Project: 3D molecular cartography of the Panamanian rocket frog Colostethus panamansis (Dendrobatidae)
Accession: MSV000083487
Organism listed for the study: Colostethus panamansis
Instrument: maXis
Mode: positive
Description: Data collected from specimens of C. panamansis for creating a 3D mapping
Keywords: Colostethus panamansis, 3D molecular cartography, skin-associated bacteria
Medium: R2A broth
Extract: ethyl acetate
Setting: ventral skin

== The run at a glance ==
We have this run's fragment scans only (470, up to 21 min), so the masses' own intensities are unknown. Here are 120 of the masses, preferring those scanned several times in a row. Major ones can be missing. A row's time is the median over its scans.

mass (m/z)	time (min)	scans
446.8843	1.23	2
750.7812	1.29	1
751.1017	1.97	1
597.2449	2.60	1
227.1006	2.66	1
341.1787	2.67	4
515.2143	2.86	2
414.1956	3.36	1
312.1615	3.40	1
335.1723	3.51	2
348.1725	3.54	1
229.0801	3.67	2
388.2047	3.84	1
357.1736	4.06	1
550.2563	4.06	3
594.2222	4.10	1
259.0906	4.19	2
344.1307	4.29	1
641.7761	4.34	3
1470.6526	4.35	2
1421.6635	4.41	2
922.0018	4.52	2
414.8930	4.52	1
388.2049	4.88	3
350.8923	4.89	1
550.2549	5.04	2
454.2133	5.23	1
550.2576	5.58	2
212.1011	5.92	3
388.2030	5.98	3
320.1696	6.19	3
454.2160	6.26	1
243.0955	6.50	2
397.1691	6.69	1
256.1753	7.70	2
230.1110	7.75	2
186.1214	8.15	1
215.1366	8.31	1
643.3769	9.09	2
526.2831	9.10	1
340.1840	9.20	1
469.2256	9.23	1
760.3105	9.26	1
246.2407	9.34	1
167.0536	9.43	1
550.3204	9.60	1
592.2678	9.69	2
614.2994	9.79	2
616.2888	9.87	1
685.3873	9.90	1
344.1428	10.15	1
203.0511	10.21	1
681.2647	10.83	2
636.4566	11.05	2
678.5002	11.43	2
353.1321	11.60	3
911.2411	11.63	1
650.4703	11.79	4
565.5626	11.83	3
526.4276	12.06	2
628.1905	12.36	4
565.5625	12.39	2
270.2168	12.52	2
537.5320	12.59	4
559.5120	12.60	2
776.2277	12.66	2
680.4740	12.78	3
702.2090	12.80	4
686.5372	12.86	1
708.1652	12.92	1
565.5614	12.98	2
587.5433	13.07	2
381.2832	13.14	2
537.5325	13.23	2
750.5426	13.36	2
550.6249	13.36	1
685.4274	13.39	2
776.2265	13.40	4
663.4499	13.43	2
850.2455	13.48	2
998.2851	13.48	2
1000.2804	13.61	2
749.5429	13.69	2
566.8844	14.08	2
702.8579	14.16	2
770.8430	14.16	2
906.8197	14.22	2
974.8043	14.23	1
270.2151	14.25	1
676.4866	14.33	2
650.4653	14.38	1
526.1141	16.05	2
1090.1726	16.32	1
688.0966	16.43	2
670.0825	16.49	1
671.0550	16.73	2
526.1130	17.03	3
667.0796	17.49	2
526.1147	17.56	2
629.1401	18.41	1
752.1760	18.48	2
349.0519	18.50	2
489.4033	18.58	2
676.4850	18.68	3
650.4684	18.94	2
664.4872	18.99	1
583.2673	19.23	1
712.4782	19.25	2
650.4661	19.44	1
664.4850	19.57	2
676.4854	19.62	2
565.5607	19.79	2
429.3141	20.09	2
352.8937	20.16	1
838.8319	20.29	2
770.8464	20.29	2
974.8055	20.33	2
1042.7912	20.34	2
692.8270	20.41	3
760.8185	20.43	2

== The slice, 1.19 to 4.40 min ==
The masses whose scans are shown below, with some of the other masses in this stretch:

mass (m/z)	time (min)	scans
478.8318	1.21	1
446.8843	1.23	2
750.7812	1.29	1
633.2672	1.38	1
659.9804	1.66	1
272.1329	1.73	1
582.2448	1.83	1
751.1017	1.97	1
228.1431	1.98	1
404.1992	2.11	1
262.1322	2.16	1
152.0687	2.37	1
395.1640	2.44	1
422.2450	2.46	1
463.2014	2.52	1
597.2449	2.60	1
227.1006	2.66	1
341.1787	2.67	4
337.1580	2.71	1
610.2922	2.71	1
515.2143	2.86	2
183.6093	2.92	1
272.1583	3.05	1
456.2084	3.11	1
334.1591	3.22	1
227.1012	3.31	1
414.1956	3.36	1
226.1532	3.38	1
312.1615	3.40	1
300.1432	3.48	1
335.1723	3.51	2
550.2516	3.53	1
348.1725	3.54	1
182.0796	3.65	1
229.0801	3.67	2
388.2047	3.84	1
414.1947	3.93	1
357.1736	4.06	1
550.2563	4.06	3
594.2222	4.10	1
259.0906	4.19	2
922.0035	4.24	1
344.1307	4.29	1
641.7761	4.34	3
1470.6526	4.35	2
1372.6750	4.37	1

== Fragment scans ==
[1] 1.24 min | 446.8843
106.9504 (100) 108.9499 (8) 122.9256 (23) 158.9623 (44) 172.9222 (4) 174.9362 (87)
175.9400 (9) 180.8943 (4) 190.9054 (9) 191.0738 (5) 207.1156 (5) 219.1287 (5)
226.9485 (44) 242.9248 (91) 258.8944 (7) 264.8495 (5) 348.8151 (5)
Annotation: Likely inorganic or metal-containing ion. Confidence 0.80.

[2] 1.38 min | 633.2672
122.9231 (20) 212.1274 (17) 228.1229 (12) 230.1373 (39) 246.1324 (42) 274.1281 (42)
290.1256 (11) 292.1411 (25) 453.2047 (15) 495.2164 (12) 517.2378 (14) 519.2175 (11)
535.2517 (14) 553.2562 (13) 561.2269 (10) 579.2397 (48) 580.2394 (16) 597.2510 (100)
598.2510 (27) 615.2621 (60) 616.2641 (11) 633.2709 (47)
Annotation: Losses from the precursor: 2 H2O to 597.2510, 3 H2O to 579.2397, C6H12O6 to 453.2047.

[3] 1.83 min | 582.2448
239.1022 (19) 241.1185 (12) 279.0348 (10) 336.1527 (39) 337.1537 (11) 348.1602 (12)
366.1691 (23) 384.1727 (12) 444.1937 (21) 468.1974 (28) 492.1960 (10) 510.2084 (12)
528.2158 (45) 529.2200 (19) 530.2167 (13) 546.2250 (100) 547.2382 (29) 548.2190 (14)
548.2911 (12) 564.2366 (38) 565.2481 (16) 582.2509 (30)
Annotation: Ranked ion formulas (unconfirmed): C28H41NO10P+, score 0.43; C33H37NNaO7+, score 0.21; C35H36NO7+, score 0.17. Losses from the precursor: H2O to 564.2366, 2 H2O to 546.2250, 3 H2O to 528.2158.

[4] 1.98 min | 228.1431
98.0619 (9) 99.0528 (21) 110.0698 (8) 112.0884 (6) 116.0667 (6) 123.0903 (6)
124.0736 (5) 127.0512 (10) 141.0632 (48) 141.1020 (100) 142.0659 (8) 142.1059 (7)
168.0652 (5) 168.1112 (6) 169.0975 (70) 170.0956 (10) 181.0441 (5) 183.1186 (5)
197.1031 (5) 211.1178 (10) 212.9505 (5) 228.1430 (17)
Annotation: C9H18N5O2+; most likely C9H17N5O2 as [M+H]+. No structure assigned. Confidence 0.89. Class: Carboxylic acids and derivatives. This scan alone may not settle the call.
Structure candidates for C9H17N5O2 [M+H]+, most likely first:
- CC1NC(=O)C(CCCNC(=N)N)NC1=O (in silico) 12%
- other 88%
Annotated peaks:
- 228.1430 = C9H18N5O2+ precursor
- 211.1178 = C9H15N4O2+ loss of NH3
- 197.1031 = C8H13N4O2+ loss of CH5N
- 169.0975 = C8H13N2O2+ loss of CH5N3
- 168.1112 = C8H14N3O+ loss of CH4N2O
- 141.1020 = C7H13N2O+ loss of C2H5N3O
- 127.0512 = C5H7N2O2+
- 123.0903 = C7H11N2+
- 110.0698 = C5H8N3+
- 98.0619 = C5H8NO+

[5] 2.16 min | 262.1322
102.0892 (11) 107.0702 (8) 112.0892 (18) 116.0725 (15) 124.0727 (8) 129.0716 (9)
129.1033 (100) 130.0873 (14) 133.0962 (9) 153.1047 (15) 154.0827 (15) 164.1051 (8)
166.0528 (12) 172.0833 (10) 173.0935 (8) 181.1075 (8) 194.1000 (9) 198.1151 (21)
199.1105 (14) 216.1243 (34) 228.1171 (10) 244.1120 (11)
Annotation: Losses from the precursor: CH2O2 + H2O to 198.1151, C6H10O4 to 116.0725.

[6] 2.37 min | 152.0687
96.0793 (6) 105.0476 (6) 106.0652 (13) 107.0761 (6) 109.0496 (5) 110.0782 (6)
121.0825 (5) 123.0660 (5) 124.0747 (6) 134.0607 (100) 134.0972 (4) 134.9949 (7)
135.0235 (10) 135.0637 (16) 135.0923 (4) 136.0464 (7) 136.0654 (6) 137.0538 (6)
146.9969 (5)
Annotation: Ion formula probably C8H10NO2+. This ion alone may not settle the call. Confidence 0.68.
Annotated peaks:
- 134.0607 = C8H8NO+ loss of H2O
- 124.0747 = C7H10NO+ loss of CO
- 106.0652 = C7H8N+ loss of CH2O2
- 96.0793 = C6H10N+ loss of C2O2

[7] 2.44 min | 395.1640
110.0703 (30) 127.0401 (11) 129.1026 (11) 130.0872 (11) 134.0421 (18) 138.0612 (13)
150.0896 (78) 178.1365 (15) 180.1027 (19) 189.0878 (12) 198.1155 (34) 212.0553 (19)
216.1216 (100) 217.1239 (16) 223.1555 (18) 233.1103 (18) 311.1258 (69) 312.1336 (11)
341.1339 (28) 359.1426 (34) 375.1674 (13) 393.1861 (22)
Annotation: Losses from the precursor: 2 H2O to 359.1426, 3 H2O to 341.1339, C6H10O5 to 233.1103.

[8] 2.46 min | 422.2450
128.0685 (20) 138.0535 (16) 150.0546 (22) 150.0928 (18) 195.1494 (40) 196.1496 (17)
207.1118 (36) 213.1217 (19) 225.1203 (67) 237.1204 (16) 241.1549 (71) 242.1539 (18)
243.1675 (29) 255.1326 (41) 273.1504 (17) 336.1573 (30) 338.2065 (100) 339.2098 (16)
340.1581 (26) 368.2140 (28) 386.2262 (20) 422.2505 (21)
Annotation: Losses from the precursor: 2 H2O to 386.2262, 3 H2O to 368.2140.

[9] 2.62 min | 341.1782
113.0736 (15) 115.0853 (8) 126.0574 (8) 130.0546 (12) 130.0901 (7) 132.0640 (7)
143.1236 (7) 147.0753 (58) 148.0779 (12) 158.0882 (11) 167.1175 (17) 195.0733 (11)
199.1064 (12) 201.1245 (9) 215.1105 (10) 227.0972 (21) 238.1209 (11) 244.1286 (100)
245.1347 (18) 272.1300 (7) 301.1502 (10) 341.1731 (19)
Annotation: Fragments with one fitting formula: 132.0640 C5H10NO3+, 115.0853 C5H11N2O+.

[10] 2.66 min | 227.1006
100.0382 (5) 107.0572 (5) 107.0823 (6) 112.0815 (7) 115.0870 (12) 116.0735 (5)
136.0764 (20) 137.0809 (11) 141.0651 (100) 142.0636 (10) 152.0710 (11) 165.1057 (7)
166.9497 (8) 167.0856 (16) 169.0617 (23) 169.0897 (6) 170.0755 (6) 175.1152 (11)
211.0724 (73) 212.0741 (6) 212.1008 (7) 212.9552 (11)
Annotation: Ranked ion formulas (unconfirmed): C10H15N2O4+, score 0.46. Fragments with one fitting formula: 115.0870 C5H11N2O+.

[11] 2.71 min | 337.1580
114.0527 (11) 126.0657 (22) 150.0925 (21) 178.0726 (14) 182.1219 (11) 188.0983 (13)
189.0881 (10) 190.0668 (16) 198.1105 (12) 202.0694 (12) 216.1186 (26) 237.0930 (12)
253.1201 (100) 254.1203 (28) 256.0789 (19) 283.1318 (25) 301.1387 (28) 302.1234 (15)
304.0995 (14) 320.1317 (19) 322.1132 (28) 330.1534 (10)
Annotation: Ranked ion formulas (unconfirmed): C17H25N2O3S+, score 0.56. If right, neutral C17H24N2O3S, [M+H]+. If C17H25N2O3S+: fragments: 320.1317 C17H22NO3S+, 302.1234 C17H20NO2S+, 301.1387 C17H21N2OS+, 256.0789 C15H14NOS+, 253.1201 C17H17O2+, 237.0930 C13H17O2S+, 202.0694 C12H12NS+, 198.1105 C10H16NO3+, 150.0925 C9H12NO+. Losses from the precursor: NH3 to 320.1317, H2O + NH3 to 302.1234, 2 H2O to 301.1387.

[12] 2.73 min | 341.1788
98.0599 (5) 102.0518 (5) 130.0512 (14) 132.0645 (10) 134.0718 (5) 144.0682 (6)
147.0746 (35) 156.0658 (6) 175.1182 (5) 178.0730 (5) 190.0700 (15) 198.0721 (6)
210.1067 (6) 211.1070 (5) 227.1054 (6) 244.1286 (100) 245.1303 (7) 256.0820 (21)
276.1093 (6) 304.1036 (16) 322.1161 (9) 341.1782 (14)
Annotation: Fragments with one fitting formula: 147.0746 C5H11N2O3+, 132.0645 C5H10NO3+.

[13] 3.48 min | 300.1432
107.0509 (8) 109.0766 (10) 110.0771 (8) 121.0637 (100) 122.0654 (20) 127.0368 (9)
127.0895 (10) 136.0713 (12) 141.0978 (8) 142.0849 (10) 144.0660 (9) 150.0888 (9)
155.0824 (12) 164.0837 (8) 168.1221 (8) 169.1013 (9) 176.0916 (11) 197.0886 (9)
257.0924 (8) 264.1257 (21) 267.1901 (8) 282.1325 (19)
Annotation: Ranked ion formulas (unconfirmed): C14H22NO6+, score 0.78. If right, neutral C14H21NO6, [M+H]+. If C14H22NO6+: fragment formulas: 282.1325 C14H20NO5+, 264.1257 C14H18NO4+, 176.0916 C7H14NO4+, 169.1013 C13H13+, 144.0660 C6H10NO3+, 142.0849 C7H12NO2+, 121.0637 C8H9O+, 107.0509 C7H7O+. Losses from the precursor: H2O to 282.1325.

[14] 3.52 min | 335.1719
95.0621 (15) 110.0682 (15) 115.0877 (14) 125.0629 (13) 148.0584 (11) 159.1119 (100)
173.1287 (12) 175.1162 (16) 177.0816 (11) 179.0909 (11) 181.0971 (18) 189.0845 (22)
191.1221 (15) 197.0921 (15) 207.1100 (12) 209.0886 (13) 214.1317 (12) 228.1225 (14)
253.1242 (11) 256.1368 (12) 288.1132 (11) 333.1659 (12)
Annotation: Fragments with one fitting formula: 115.0877 C5H11N2O+, 95.0621 C5H7N2+.

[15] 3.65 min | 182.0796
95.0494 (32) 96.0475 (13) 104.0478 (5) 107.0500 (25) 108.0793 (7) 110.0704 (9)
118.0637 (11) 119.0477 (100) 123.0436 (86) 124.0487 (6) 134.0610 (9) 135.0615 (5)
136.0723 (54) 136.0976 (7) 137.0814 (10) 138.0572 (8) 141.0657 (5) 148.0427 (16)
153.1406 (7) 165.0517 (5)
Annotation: Tyrosine, NC(Cc1ccc(O)cc1)C(=O)O; C9H11NO3, [M+H]+. No standard was run. Confidence 0.94. Class: Carboxylic acids and derivatives.
Structure candidates for C9H11NO3 [M+H]+, most likely first:
- Tyrosine, NC(Cc1ccc(O)cc1)C(=O)O 94%
- other 6%
Annotated peaks:
- 134.0610 = C8H8NO+ loss of CH4O2
- 123.0436 = C7H7O2+ loss of C2H5NO
- 119.0477 = C8H7O+ loss of CH5NO2
- 118.0637 = C8H8N+ loss of CH2O2 + H2O
- 108.0793 = C7H10N+ loss of C2H2O3
- 107.0500 = C7H7O+ hydroxybenzyl
- 104.0478 = C7H6N+ loss of C2H6O3
- 95.0494 = C6H7O+ loss of C3H5NO2

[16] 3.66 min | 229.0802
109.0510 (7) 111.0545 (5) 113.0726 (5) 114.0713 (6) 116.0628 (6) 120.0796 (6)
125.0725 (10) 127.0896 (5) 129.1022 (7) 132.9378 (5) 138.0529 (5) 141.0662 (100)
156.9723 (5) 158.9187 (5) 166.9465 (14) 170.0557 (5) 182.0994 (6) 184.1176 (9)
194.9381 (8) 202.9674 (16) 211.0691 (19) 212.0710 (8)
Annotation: Ranked ion formulas (unconfirmed): C9H13N2O5+, score 0.63. If right, neutral C9H12N2O5, [M+H]+. If C9H13N2O5+: peaks explained: 211.0691 C9H11N2O4+, 141.0662 C6H9N2O2+, 129.1022 C6H13N2O+, 125.0725 C6H9N2O+, 120.0796 C8H10N+, 113.0726 C5H9N2O+, 111.0545 C5H7N2O+, 109.0510 C3H9O4+. Losses from the precursor: H2O to 211.0691.

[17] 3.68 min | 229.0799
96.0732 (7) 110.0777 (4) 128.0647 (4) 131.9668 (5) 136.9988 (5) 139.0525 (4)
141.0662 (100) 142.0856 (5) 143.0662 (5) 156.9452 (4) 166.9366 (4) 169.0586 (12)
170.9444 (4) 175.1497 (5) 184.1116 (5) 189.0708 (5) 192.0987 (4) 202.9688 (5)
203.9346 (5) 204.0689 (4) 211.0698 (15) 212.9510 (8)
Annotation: Ranked ion formulas (unconfirmed): C9H13N2O5+, score 0.35. Losses from the precursor: H2O to 211.0698, C2H4O2 to 169.0586.

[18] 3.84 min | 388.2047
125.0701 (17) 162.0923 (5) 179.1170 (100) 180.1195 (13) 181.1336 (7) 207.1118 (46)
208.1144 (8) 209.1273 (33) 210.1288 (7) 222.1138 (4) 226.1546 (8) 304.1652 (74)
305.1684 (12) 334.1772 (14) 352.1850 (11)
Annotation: Ion C21H27FN3O3+; neutral C21H26FN3O3, RDBE 10; structure open.
Annotated peaks:
- 352.1850 = C21H23FN3O+ loss of 2 H2O
- 304.1652 = C16H22N3O3+ loss of C5H5F
- 222.1138 = C12H16NO3+
- 125.0701 = C6H9N2O+

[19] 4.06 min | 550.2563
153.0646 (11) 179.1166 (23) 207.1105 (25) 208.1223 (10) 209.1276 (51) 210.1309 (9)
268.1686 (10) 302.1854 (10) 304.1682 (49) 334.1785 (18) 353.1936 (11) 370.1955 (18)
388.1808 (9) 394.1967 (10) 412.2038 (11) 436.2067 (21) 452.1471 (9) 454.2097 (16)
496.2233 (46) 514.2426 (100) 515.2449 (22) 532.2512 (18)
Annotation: Losses from the precursor: 3 H2O to 496.2233, C6H12O6 to 370.1955.

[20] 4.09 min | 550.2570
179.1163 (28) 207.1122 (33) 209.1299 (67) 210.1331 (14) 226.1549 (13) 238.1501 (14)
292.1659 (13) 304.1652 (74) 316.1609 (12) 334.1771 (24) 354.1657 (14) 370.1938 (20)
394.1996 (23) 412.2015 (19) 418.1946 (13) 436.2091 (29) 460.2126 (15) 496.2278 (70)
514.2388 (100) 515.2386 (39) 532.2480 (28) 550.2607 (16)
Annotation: Ranked ion formulas (unconfirmed): C28H41NO8P+, score 0.85; C30H36N3O7+, score 0.12. If right, neutral C28H40NO8P, [M+H]+. If C28H41NO8P+: assigned ions: 532.2480 C28H39NO7P+, 304.1652 C14H27NO4P+, 292.1659 C13H27NO4P+, 226.1549 C9H25NO3P+, 209.1299 C9H22O3P+, 207.1122 C9H20O3P+. Losses from the precursor: H2O to 532.2480, 2 H2O to 514.2388, 3 H2O to 496.2278, C6H12O6 to 370.1938.

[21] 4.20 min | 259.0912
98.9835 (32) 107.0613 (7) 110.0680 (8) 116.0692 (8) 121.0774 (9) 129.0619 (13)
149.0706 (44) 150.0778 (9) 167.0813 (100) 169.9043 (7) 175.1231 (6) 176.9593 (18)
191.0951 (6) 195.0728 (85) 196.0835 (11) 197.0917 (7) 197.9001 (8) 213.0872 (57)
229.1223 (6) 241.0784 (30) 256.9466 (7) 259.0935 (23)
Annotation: Ion formula probably C10H15N2O6+. Confidence 0.63. Class: Carboxylic acids and derivatives.
Annotated peaks:
- 259.0935 = C10H15N2O6+ precursor
- 213.0872 = C9H13N2O4+ loss of CH2O2
- 197.0917 = C9H13N2O3+ loss of CH2O3
- 167.0813 = C8H11N2O2+ loss of C2H4O4
- 150.0778 = C5H12NO4+
- 149.0706 = C8H9N2O+
- 121.0774 = C7H9N2+
- 116.0692 = C5H10NO2+
- 107.0613 = C6H7N2+

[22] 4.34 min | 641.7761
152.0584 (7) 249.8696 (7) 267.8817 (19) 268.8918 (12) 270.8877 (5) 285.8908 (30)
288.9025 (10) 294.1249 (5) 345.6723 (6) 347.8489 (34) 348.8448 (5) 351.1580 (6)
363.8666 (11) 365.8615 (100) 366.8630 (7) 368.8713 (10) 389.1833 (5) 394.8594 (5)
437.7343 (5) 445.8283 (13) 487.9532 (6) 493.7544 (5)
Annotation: Likely inorganic or metal-containing ion. Confidence 0.80.

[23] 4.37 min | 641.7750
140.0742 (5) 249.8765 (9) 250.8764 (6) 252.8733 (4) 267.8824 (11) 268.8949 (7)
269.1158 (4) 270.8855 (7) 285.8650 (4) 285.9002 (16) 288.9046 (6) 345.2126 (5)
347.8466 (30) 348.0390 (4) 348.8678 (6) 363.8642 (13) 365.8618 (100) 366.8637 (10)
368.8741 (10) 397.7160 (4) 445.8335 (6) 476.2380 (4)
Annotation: Likely inorganic or metal-containing ion. This scan alone may not settle the call. Confidence 0.78.

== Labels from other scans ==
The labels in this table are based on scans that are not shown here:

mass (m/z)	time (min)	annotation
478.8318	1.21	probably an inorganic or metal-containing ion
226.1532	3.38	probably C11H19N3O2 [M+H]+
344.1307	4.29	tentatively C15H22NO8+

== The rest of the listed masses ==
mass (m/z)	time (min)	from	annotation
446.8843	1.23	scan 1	probably an inorganic or metal-containing ion
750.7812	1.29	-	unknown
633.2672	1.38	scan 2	unknown
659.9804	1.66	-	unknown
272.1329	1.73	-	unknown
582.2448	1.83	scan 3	unknown
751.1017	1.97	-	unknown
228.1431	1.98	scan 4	probably C9H17N5O2 [M+H]+
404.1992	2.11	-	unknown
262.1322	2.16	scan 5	unknown
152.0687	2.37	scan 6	tentatively C8H10NO2+
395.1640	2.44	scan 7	unknown
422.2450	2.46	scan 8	unknown
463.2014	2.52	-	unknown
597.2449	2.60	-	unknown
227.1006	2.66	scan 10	unknown
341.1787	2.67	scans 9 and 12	unknown
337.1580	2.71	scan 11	unknown
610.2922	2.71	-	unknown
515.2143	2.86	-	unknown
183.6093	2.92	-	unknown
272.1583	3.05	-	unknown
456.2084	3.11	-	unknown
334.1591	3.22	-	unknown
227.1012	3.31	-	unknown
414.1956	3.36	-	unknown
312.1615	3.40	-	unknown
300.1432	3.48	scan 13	unknown
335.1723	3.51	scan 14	unknown
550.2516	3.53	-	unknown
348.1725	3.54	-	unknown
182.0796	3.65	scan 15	Tyrosine, C9H11NO3 [M+H]+
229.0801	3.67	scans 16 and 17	unknown
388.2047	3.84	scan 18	C21H27FN3O3+
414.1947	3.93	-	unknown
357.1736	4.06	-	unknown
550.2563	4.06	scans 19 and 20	unknown
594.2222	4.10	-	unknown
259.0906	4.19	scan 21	tentatively C10H15N2O6+
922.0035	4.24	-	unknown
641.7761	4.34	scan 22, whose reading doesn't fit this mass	unknown
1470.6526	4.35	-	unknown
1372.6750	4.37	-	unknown